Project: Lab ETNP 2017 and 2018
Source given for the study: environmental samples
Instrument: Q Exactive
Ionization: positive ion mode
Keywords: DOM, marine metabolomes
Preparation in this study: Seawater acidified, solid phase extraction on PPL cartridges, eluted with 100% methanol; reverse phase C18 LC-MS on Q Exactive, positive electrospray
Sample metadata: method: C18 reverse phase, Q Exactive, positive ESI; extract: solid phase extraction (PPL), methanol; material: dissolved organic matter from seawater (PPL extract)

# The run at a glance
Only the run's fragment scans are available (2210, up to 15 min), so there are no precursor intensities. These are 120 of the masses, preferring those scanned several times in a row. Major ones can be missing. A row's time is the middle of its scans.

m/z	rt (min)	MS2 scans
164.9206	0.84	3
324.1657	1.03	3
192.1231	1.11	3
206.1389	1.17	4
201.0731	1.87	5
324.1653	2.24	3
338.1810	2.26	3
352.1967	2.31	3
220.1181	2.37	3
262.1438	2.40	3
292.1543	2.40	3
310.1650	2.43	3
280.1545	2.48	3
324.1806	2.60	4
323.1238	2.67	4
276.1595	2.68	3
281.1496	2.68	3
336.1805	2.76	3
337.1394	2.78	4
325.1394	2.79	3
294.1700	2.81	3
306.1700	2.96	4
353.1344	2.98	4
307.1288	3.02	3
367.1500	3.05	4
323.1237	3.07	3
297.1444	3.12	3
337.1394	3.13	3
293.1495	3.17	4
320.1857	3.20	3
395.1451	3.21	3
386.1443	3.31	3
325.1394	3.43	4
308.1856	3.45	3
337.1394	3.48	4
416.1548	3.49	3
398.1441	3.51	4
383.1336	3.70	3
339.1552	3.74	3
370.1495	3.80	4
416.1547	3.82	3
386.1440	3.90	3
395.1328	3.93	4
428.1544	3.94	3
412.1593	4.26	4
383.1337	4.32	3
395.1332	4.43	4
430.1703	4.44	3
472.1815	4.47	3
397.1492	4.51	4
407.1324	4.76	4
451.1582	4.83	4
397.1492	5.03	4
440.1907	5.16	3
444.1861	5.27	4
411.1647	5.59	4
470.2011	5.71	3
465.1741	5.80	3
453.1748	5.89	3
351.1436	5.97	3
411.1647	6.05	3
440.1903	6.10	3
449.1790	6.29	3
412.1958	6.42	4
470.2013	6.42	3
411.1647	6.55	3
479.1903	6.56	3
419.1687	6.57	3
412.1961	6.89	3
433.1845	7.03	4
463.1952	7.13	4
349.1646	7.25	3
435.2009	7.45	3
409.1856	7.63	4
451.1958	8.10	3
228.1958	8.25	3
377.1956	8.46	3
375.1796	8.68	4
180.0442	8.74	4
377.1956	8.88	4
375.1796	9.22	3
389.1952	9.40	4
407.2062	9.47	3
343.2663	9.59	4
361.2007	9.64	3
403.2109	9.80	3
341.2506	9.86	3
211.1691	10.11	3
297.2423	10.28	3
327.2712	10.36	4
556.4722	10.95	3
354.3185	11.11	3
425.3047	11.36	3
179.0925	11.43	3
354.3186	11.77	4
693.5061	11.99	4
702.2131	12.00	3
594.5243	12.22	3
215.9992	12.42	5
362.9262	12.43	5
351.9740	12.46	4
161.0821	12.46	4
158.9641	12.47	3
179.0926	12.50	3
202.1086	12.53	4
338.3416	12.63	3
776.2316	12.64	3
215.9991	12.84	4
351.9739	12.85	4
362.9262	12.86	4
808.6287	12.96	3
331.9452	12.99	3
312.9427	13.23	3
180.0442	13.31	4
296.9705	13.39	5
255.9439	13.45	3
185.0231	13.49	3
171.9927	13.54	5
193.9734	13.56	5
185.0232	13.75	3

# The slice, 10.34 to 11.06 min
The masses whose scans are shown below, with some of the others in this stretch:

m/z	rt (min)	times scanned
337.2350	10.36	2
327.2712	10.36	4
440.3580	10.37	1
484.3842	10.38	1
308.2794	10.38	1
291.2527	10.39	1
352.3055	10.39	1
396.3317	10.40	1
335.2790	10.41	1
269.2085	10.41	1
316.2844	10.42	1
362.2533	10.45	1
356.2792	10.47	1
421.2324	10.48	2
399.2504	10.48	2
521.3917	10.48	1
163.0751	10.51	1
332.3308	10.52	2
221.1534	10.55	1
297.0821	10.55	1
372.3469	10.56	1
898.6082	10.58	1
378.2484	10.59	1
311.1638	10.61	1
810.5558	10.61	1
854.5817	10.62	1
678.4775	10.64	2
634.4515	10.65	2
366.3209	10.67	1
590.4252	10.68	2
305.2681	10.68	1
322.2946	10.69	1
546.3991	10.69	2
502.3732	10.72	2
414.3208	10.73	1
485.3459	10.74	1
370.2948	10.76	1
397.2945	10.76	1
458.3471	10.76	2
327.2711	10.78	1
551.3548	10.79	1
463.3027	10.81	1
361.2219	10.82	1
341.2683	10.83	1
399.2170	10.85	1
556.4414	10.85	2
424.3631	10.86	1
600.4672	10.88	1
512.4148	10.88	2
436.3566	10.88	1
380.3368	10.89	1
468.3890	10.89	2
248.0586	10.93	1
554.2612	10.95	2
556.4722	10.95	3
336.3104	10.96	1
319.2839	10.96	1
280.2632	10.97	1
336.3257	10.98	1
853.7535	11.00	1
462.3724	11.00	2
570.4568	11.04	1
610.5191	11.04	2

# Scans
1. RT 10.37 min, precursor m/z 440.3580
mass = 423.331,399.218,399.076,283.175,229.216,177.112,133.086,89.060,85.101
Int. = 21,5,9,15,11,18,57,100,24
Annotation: Ion C22H50NO7+, likely [M+NH4]+ of C22H46O7; structure open. Confidence 0.98.
Structure candidates for C22H46O7 [M+NH4]+, most likely first:
  CCCCCCCCCCOCCOCCOCCOCCOCCOCCO: 0.44
  CC(C)CCCCCCCOCCOCCOCCOCCOCCOCCO: 0.05
  not listed: 0.51
Annotated peaks:
  m/z 85.101 C6H13+
  m/z 89.060 C4H9O2+
  m/z 133.086 C6H13O3+
  m/z 177.112 C8H17O4+
  m/z 229.216 C14H29O2+
  m/z 283.175 C12H27O7+
  m/z 423.331 C22H47O7+

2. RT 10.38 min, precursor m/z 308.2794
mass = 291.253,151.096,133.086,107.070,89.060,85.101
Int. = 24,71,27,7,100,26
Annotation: [M+NH4]+ of C16H34O4; a weak lead is 2-[2-(2-decoxyethoxy)ethoxy]ethanol, CCCCCCCCCCOCCOCCOCCO or something close to it. Confidence 0.56.
Annotated peaks:
  m/z 85.101 C6H13+
  m/z 107.070 C4H11O3+
  m/z 151.096 C6H15O4+
  m/z 291.253 C16H35O4+

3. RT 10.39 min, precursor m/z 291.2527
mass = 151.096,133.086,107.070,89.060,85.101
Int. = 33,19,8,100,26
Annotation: Comes out with scan 2, and together they fit one molecule, C16H34O4, as [M+NH4]+ there and [M+H]+ here. The ion is then C16H35O4+.
Annotated peaks:
  m/z 85.101 C6H13+
  m/z 107.070 C4H11O3+
  m/z 151.096 C6H15O4+

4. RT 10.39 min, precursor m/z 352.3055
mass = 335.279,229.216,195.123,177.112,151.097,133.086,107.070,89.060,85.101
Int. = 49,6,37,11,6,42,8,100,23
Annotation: Ion C18H42NO5+, likely [M+NH4]+ of C18H38O5; structure open. Confidence 0.99. Likely class: Organooxygen compounds.
Structure candidates for C18H38O5 [M+NH4]+, most likely first:
  2-[2-[2-(2-decoxyethoxy)ethoxy]ethoxy]ethanol, CCCCCCCCCCOCCOCCOCCOCCO: 0.37
  2-[2-[2-[2-(8-methylnonoxy)ethoxy]ethoxy]ethoxy]ethanol, CC(C)CCCCCCCOCCOCCOCCOCCO: 0.05
  not listed: 0.58
Annotated peaks:
  m/z 85.101 C6H13+
  m/z 107.070 C4H11O3+
  m/z 151.097 C6H15O4+
  m/z 195.123 C8H19O5+
  m/z 335.279 C18H39O5+

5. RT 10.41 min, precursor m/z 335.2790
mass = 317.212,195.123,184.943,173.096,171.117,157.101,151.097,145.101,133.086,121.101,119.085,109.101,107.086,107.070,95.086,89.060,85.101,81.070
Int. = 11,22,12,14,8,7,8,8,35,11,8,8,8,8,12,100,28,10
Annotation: Comes out with scan 4, and the two masses fit one molecule, C18H38O5, as [M+NH4]+ there and [M+H]+ here. So this ion is probably C18H39O5+.
Annotated peaks:
  m/z 81.070 C6H9+
  m/z 85.101 C6H13+
  m/z 95.086 C7H11+
  m/z 107.070 C4H11O3+
  m/z 107.086 C8H11+
  m/z 109.101 C8H13+
  m/z 119.085 C9H11+
  m/z 121.101 C9H13+
  m/z 145.101 C11H13+
  m/z 151.097 C6H15O4+
  m/z 195.123 C8H19O5+

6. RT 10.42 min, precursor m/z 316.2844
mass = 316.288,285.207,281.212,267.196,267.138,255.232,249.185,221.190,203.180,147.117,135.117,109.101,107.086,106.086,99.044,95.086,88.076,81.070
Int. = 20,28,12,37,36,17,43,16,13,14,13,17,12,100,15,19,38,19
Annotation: Ion C18H38NO3+, likely [M+H]+ of C18H37NO3; structure open. Confidence 0.97. Likely class: Fatty Acyls.
Structure candidates for C18H37NO3 [M+H]+, most likely first:
  N,N-bis(2-hydroxyethyl)tetradecanamide, CCCCCCCCCCCCCC(=O)N(CCO)CCO: 0.16
  not listed: 0.84
Annotated peaks:
  m/z 81.070 C6H9+
  m/z 88.076 C4H10NO+
  m/z 95.086 C7H11+
  m/z 99.044 C5H7O2+
  m/z 106.086 C4H12NO2+
  m/z 107.086 C8H11+
  m/z 109.101 C8H13+
  m/z 135.117 C10H15+
  m/z 147.117 C11H15+
  m/z 203.180 C15H23+
  m/z 221.190 C15H25O+
  m/z 255.232 C16H31O2+
  m/z 316.288 precursor

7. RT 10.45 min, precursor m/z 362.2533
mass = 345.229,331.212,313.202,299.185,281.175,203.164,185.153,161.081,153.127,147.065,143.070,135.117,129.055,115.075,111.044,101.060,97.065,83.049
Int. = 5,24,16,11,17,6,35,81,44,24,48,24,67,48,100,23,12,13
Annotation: Ion C18H36NO6+, likely [M+NH4]+ of C18H32O6; structure open. Confidence 1.00.
Annotated peaks:
  m/z 83.049 C5H7O+
  m/z 97.065 C6H9O+
  m/z 101.060 C5H9O2+
  m/z 111.044 C6H7O2+
  m/z 115.075 C6H11O2+
  m/z 129.055 C6H9O3+
  m/z 135.117 C10H15+
  m/z 143.070 C7H11O3+
  m/z 147.065 C6H11O4+
  m/z 153.127 C10H17O+
  m/z 161.081 C7H13O4+
  m/z 185.153 C11H21O2+
  m/z 203.164 C11H23O3+
  m/z 281.175 C16H25O4+
  m/z 299.185 C16H27O5+
  m/z 313.202 C17H29O5+
  m/z 331.212 C17H31O6+

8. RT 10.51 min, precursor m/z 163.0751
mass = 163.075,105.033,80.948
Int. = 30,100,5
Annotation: Ion C10H11O2+, likely [M+H]+ of C10H10O2; structure open. Confidence 0.99.
Structure candidates for C10H10O2 [M+H]+, most likely first:
  Allyl benzoate, C=CCOC(=O)c1ccccc1: 0.39
  cyclopropyl benzoate, O=C(OC1CC1)c1ccccc1: 0.19
  Benzoylacetone, CC(=O)CC(=O)c1ccccc1: 0.16
  not listed: 0.26
Annotated peaks:
  m/z 105.033 C7H5O+
  m/z 163.075 precursor

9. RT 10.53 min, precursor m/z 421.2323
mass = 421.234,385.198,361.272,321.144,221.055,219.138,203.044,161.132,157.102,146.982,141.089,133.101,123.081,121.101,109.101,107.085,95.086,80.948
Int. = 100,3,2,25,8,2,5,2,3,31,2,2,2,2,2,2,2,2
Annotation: Ion C18H39NaO7P+, likely [M+Na]+ of C18H39O7P; structure open. Confidence 0.92. Likely class: Organic phosphoric acids and derivatives.
Structure candidates for C18H39O7P [M+Na]+, most likely first:
  Tri(butoxyethyl)phosphate, CCCCOCCOP(=O)(OCCOCCCC)OCCOCCCC: 0.16
  not listed: 0.84
Annotated peaks:
  m/z 95.086 C7H11+
  m/z 107.085 C8H11+
  m/z 109.101 C8H13+
  m/z 121.101 C9H13+
  m/z 123.081 C8H11O+
  m/z 133.101 C10H13+
  m/z 141.089 C6H14NaO2+
  m/z 146.982 C2H5NaO4P+
  m/z 157.102 C12H13+
  m/z 161.132 C12H17+
  m/z 203.044 C6H13NaO4P+
  m/z 219.138 C14H19O2+
  m/z 221.055 C6H15NaO5P+
  m/z 321.144 C12H27NaO6P+
  m/z 421.234 precursor

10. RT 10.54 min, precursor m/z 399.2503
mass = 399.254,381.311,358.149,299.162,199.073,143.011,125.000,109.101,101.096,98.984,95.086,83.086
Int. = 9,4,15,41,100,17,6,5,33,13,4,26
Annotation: Comes out with scan 9, and together they fit one molecule, C18H39O7P, as [M+Na]+ there and [M+H]+ here. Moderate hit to Tri(butoxyethyl)phosphate, CCCCOCCOP(=O)(OCCOCCCC)OCCOCCCC; C18H39O7P as [M+H]+. The formula is firmer than the structure.
Annotated peaks:
  m/z 83.086 C6H11+
  m/z 98.984 H4O4P+
  m/z 101.096 C6H13O+
  m/z 125.000 C2H6O4P+
  m/z 143.011 C2H8O5P+
  m/z 199.073 C6H16O5P+
  m/z 299.162 C12H28O6P+
  m/z 399.254 precursor

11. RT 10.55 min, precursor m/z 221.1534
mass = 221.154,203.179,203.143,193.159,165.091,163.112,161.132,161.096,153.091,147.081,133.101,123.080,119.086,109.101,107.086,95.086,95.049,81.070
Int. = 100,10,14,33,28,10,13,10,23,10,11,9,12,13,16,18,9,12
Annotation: Ion C14H21O2+, likely [M+H]+ of C14H20O2; structure open. Confidence 0.91.
Annotated peaks:
  m/z 81.070 C6H9+
  m/z 95.049 C6H7O+
  m/z 95.086 C7H11+
  m/z 107.086 C8H11+
  m/z 109.101 C8H13+
  m/z 119.086 C9H11+
  m/z 123.080 C8H11O+
  m/z 133.101 C10H13+
  m/z 147.081 C10H11O+
  m/z 153.091 C9H13O2+
  m/z 161.096 C11H13O+
  m/z 161.132 C12H17+
  m/z 163.112 C11H15O+
  m/z 165.091 C10H13O2+
  m/z 193.159 C13H21O+
  m/z 203.143 C14H19O+
  m/z 221.154 precursor

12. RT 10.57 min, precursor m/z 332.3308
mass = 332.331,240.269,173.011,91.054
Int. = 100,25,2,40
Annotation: Composition C23H42N+; not identified further. Confidence 1.00.
Annotated peaks:
  m/z 91.054 C7H7+
  m/z 240.269 C16H34N+
  m/z 332.331 precursor

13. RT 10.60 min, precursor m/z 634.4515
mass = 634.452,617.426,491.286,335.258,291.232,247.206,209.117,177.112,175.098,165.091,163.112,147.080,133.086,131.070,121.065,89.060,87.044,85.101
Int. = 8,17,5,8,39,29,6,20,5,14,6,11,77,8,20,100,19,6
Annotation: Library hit: Nonoxynol-9; C33H60O10; [M+NH4]+; CCCCCCCCCc1ccc(OCCOCCOCCOCCOCCOCCOCCOCCOCCO)cc1.
Annotated peaks:
  m/z 85.101 C6H13+ (piece *CCCCCC)
  m/z 87.044 C4H7O2+
  m/z 89.060 C4H9O2+ (piece *CCOCCO)
  m/z 121.065 C8H9O+
  m/z 131.070 C6H11O3+
  m/z 133.086 C6H13O3+ (piece *CCOCCOCCO)
  m/z 147.080 C10H11O+
  m/z 163.112 C11H15O+
  m/z 165.091 C10H13O2+
  m/z 177.112 C8H17O4+ (piece *CCOCCOCCOCCO)
  m/z 209.117 C12H17O3+
  m/z 247.206 C17H27O+ (piece *CCOc1ccc(CCCCCCCCC)cc1)
  m/z 291.232 C19H31O2+ (piece *CCOCCOc1ccc(CCCCCCCCC)cc1)
  m/z 335.258 C21H35O3+ (piece *CCOCCOCCOc1ccc(CCCCCCCCC)cc1)
  m/z 491.286 C24H43O10+ (piece *c1ccc(OCCOCCOCCOCCOCCOCCOCCOCCOCCO)cc1)
  m/z 617.426 C33H61O10+
  m/z 634.452 precursor

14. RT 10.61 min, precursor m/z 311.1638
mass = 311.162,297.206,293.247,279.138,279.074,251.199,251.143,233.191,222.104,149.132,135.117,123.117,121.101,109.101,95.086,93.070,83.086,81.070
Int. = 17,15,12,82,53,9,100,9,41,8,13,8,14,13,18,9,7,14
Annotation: Composition C20H23O3+; not identified further. Confidence 0.99.
Annotated peaks:
  m/z 81.070 C6H9+
  m/z 83.086 C6H11+
  m/z 93.070 C7H9+
  m/z 95.086 C7H11+
  m/z 109.101 C8H13+
  m/z 121.101 C9H13+
  m/z 123.117 C9H15+
  m/z 135.117 C10H15+
  m/z 149.132 C11H17+
  m/z 222.104 C16H14O+•
  m/z 251.143 C18H19O+
  m/z 279.138 C19H19O2+
  m/z 311.162 precursor

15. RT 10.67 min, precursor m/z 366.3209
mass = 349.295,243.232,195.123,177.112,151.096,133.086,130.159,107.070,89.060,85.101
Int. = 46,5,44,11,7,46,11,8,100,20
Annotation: Ion C19H44NO5+, likely [M+NH4]+ of C19H40O5; structure open. Confidence 0.98.
Structure candidates for C19H40O5 [M+NH4]+, most likely first:
  2-[2-[2-(2-undecoxyethoxy)ethoxy]ethoxy]ethanol, CCCCCCCCCCCOCCOCCOCCOCCO: 0.49
  not listed: 0.51
Annotated peaks:
  m/z 85.101 C6H13+
  m/z 107.070 C4H11O3+
  m/z 151.096 C6H15O4+
  m/z 195.123 C8H19O5+
  m/z 349.295 C19H41O5+

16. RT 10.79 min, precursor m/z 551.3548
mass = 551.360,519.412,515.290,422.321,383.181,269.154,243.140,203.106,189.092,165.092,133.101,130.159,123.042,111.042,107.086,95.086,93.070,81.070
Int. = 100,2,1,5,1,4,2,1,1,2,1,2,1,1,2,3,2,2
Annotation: By mass alone: 133.101 C10H13+, 130.159 C8H20N+, 107.086 C8H11+, 95.086 C7H11+, 93.070 C7H9+, 81.070 C6H9+. Formula: undetermined. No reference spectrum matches.

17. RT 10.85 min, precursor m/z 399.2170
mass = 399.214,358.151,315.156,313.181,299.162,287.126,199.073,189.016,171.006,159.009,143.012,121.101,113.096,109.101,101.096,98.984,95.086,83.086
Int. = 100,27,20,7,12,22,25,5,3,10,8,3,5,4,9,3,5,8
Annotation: By mass alone: 121.101 C9H13+, 113.096 C7H13O+, 109.101 C8H13+, 101.096 C6H13O+, 95.086 C7H11+, 83.086 C6H11+. Formula: undetermined. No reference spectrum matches.

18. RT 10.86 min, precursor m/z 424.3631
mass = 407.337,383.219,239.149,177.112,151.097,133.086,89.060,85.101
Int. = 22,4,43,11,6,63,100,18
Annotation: Likely Laureth-5, CCCCCCCCCCCCOCCOCCOCCOCCOCCO or a close isomer (C22H46O6, [M+NH4]+). Confidence 0.82.
Annotated peaks:
  m/z 85.101 C6H13+
  m/z 151.097 C6H15O4+
  m/z 239.149 C10H23O6+
  m/z 407.337 C22H47O6+

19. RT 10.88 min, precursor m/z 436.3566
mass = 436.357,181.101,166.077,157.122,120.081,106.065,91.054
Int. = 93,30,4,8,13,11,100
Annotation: [M+H]+ of C30H45NO; a weak lead is N,N-dibenzylhexadecanamide, CCCCCCCCCCCCCCCC(=O)N(Cc1ccccc1)Cc1ccccc1 or something close to it. Confidence 0.51.
Structure candidates for C30H45NO [M+H]+, most likely first:
  N,N-dibenzylhexadecanamide, CCCCCCCCCCCCCCCC(=O)N(Cc1ccccc1)Cc1ccccc1: 0.39
  not listed: 0.61
Annotated peaks:
  m/z 91.054 C7H7+
  m/z 106.065 C7H8N+
  m/z 120.081 C8H10N+
  m/z 181.101 C14H13+
  m/z 436.357 precursor

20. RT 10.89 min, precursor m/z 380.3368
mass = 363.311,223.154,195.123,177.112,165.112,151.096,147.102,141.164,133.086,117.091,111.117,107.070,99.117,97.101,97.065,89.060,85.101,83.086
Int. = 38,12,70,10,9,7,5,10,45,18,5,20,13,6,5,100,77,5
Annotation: Likely 3,6,9,12-Tetraoxatetracosan-1-ol, CCCCCCCCCCCCOCCOCCOCCOCCO or a close isomer (C20H42O5, [M+NH4]+). Confidence 0.81. Likely class: Organooxygen compounds.
Annotated peaks:
  m/z 83.086 C6H11+
  m/z 85.101 C6H13+
  m/z 97.065 C6H9O+
  m/z 97.101 C7H13+
  m/z 99.117 C7H15+
  m/z 107.070 C4H11O3+
  m/z 111.117 C8H15+
  m/z 117.091 C6H13O2+
  m/z 141.164 C10H21+
  m/z 147.102 C7H15O3+
  m/z 151.096 C6H15O4+
  m/z 165.112 C7H17O4+
  m/z 195.123 C8H19O5+
  m/z 223.154 C10H23O5+
  m/z 363.311 C20H43O5+

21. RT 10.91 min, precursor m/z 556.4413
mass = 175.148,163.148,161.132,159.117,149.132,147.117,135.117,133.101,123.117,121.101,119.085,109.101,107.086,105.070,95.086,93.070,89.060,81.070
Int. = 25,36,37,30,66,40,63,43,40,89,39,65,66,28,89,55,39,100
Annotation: Best ion formula, uncertain: C28H62NO9+. Confidence 0.87.
Annotated peaks:
  m/z 81.070 C6H9+
  m/z 89.060 C4H9O2+
  m/z 93.070 C7H9+
  m/z 95.086 C7H11+
  m/z 105.070 C8H9+
  m/z 107.086 C8H11+
  m/z 109.101 C8H13+
  m/z 119.085 C9H11+
  m/z 121.101 C9H13+
  m/z 123.117 C9H15+
  m/z 133.101 C10H13+
  m/z 135.117 C10H15+
  m/z 147.117 C11H15+
  m/z 149.132 C11H17+
  m/z 159.117 C12H15+
  m/z 161.132 C12H17+
  m/z 163.148 C12H19+
  m/z 175.148 C13H19+

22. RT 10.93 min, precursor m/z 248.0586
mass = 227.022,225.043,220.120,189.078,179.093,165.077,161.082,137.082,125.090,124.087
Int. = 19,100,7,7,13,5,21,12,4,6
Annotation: Likely siloxane background ion. This scan alone may not settle the call. Confidence 0.93.

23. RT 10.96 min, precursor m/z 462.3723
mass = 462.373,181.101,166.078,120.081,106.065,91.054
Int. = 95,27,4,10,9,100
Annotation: Composition C32H48NO+; not identified further. Confidence 1.00.
Annotated peaks:
  m/z 91.054 C7H7+
  m/z 106.065 C7H8N+
  m/z 120.081 C8H10N+
  m/z 181.101 C14H13+
  m/z 462.373 precursor

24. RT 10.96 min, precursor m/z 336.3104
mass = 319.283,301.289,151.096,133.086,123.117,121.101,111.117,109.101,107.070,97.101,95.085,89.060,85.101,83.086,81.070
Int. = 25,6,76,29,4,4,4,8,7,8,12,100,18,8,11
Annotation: Likely Triethylene Glycol Monododecyl Ether, CCCCCCCCCCCCOCCOCCOCCO or a close isomer (C18H38O4, [M+NH4]+). Confidence 0.70.
Annotated peaks:
  m/z 81.070 C6H9+
  m/z 83.086 C6H11+
  m/z 85.101 C6H13+
  m/z 95.085 C7H11+
  m/z 97.101 C7H13+
  m/z 107.070 C4H11O3+
  m/z 109.101 C8H13+
  m/z 111.117 C8H15+
  m/z 121.101 C9H13+
  m/z 123.117 C9H15+
  m/z 151.096 C6H15O4+

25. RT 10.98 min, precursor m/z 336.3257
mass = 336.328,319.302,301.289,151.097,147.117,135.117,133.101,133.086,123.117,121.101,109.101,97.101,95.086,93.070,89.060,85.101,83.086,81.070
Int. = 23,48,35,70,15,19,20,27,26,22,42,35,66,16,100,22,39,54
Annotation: Best ion formula, uncertain: C22H42NO+. Confidence 0.87.
Annotated peaks:
  m/z 81.070 C6H9+
  m/z 83.086 C6H11+
  m/z 85.101 C6H13+
  m/z 93.070 C7H9+
  m/z 95.086 C7H11+
  m/z 97.101 C7H13+
  m/z 109.101 C8H13+
  m/z 121.101 C9H13+
  m/z 123.117 C9H15+
  m/z 133.101 C10H13+
  m/z 135.117 C10H15+
  m/z 147.117 C11H15+
  m/z 301.289 C22H37+
  m/z 336.328 precursor

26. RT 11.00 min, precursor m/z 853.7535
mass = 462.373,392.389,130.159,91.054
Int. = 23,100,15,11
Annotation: By mass alone: 130.159 C8H20N+, 91.054 C7H7+. Formula: undetermined. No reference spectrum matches.

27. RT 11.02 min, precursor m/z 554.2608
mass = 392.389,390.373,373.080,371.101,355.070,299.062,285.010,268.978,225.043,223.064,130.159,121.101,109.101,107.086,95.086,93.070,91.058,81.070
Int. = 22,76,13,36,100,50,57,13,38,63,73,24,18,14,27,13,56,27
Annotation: By mass alone: 130.159 C8H20N+, 121.101 C9H13+, 109.101 C8H13+, 107.086 C8H11+, 95.086 C7H11+, 93.070 C7H9+, 81.070 C6H9+. Formula: undetermined. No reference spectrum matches.

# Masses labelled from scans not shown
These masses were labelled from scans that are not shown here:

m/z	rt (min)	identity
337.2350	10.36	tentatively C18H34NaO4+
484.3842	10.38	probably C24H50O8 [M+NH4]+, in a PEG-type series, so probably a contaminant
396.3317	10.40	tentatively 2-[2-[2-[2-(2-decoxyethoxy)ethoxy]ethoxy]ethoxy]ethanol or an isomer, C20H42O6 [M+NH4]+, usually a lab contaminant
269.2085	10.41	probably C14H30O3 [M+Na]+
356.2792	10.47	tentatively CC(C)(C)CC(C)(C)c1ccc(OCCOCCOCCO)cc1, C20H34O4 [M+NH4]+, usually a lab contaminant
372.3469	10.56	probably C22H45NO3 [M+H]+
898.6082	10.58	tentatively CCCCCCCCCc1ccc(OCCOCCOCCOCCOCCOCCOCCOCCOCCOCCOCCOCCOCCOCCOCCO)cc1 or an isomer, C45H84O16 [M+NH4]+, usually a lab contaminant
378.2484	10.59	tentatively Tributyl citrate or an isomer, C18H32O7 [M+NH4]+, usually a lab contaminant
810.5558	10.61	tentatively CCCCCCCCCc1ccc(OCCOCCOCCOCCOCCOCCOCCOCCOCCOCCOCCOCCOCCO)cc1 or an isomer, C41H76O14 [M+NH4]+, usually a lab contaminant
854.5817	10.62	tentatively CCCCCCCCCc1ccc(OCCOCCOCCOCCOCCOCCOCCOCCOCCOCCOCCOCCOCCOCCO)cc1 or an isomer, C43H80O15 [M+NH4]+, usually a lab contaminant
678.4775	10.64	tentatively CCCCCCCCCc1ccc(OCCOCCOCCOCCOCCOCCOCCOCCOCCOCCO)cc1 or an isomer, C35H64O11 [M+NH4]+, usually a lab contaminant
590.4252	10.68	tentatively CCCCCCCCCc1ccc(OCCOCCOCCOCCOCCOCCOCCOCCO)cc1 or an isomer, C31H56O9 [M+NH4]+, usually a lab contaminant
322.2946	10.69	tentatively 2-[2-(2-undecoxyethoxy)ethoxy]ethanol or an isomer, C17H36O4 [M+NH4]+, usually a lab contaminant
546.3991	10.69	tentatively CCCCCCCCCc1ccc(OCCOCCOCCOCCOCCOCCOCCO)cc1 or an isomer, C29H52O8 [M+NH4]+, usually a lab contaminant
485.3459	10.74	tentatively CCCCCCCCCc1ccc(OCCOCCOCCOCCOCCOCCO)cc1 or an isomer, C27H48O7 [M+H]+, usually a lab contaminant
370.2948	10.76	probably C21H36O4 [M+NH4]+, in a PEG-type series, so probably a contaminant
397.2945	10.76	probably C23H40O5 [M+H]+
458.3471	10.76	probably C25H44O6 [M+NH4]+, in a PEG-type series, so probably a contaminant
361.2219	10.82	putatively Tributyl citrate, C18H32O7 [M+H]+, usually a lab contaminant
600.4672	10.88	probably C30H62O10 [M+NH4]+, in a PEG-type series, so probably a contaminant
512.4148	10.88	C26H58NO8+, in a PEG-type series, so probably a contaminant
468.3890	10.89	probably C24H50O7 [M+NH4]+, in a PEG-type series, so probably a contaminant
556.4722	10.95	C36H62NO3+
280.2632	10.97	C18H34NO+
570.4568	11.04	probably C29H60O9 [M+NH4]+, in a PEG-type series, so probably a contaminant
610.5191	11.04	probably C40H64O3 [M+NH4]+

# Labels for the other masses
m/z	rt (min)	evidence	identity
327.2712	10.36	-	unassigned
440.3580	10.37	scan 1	probably C22H46O7 [M+NH4]+, in a PEG-type series, so probably a contaminant
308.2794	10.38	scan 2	tentatively 2-[2-(2-decoxyethoxy)ethoxy]ethanol or an isomer, C16H34O4 [M+NH4]+, usually a lab contaminant
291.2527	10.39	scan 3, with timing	probably [M+H]+ of the molecule that gives 308.2794 (tentatively 2-[2-(2-decoxyethoxy)ethoxy]ethanol or an isomer), usually a lab contaminant
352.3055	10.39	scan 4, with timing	probably [M+NH4]+ of the molecule that gives 335.2790 (C18H38O5)
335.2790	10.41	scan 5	probably C18H38O5 [M+H]+
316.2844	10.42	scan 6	probably C18H37NO3 [M+H]+
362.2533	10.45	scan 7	probably C18H32O6 [M+NH4]+
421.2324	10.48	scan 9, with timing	probably [M+Na]+ of the molecule that gives 399.2504 (tentatively Tri(butoxyethyl)phosphate or an isomer), usually a lab contaminant
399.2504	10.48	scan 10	tentatively Tri(butoxyethyl)phosphate or an isomer, C18H39O7P [M+H]+, usually a lab contaminant
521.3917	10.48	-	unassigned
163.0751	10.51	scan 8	probably C10H10O2 [M+H]+
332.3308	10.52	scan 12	C23H42N+
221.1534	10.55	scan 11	probably C14H20O2 [M+H]+
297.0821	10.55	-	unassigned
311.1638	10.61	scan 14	C20H23O3+
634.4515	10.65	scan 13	putatively Nonoxynol-9, C33H60O10 [M+NH4]+, usually a lab contaminant
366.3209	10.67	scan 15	probably C19H40O5 [M+NH4]+
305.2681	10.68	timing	probably [M+H]+ of the molecule that gives 322.2946 (tentatively 2-[2-(2-undecoxyethoxy)ethoxy]ethanol or an isomer), usually a lab contaminant
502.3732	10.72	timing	probably [M+NH4]+ of the molecule that gives 485.3459 (tentatively CCCCCCCCCc1ccc(OCCOCCOCCOCCOCCOCCO)cc1 or an isomer), usually a lab contaminant
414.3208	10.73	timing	probably [M+NH4]+ of the molecule that gives 397.2945 (C23H40O5)
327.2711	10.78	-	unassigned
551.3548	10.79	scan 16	unassigned
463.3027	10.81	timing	probably [M+Na]+ of the molecule that gives 458.3471 (C25H44O6), in a PEG-type series, so probably a contaminant
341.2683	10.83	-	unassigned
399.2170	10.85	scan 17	unassigned
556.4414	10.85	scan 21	tentatively C28H62NO9+, in a PEG-type series, so probably a contaminant
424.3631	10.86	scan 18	likely Laureth-5 or an isomer, C22H46O6 [M+NH4]+, usually a lab contaminant
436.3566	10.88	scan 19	tentatively N,N-dibenzylhexadecanamide or an isomer, C30H45NO [M+H]+, usually a lab contaminant
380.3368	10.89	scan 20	likely 3,6,9,12-Tetraoxatetracosan-1-ol or an isomer, C20H42O5 [M+NH4]+, usually a lab contaminant
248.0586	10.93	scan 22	probably a siloxane background ion
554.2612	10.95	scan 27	unassigned
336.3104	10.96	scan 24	likely Triethylene Glycol Monododecyl Ether or an isomer, C18H38O4 [M+NH4]+, usually a lab contaminant
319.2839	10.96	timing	probably [M+H]+ of the molecule that gives 336.3104 (likely Triethylene Glycol Monododecyl Ether or an isomer), usually a lab contaminant
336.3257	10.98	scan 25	tentatively C22H42NO+
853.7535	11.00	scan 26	unassigned
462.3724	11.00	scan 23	C32H48NO+

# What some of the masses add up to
- At 10.38 min, 2 masses probably come from one molecule, tentatively 2-[2-(2-decoxyethoxy)ethoxy]ethanol or an isomer (C16H34O4), usually a lab contaminant: 308.2794 [M+NH4]+ and 291.2527 [M+H]+.
- At 10.41 min, 2 masses probably come from one molecule, C18H38O5: 335.2790 [M+H]+ and 352.3055 [M+NH4]+.
- At 10.48 min, 2 masses probably come from one molecule, tentatively Tri(butoxyethyl)phosphate or an isomer (C18H39O7P), usually a lab contaminant: 399.2504 [M+H]+ and 421.2324 [M+Na]+.
- At 10.69 min, 2 masses probably come from one molecule, tentatively 2-[2-(2-undecoxyethoxy)ethoxy]ethanol or an isomer (C17H36O4), usually a lab contaminant: 322.2946 [M+NH4]+ and 305.2681 [M+H]+.
- At 10.74 min, 2 masses probably come from one molecule, tentatively CCCCCCCCCc1ccc(OCCOCCOCCOCCOCCOCCO)cc1 or an isomer (C27H48O7), usually a lab contaminant: 485.3459 [M+H]+ and 502.3732 [M+NH4]+.
- At 10.76 min, 2 masses probably come from one molecule, C23H40O5: 397.2945 [M+H]+ and 414.3208 [M+NH4]+.
- At 10.76 min, 2 masses probably come from one molecule, C25H44O6, in a PEG-type series, so probably a contaminant: 458.3471 [M+NH4]+ and 463.3027 [M+Na]+.
- At 10.96 min, 2 masses probably come from one molecule, likely Triethylene Glycol Monododecyl Ether or an isomer (C18H38O4), usually a lab contaminant: 336.3104 [M+NH4]+ and 319.2839 [M+H]+.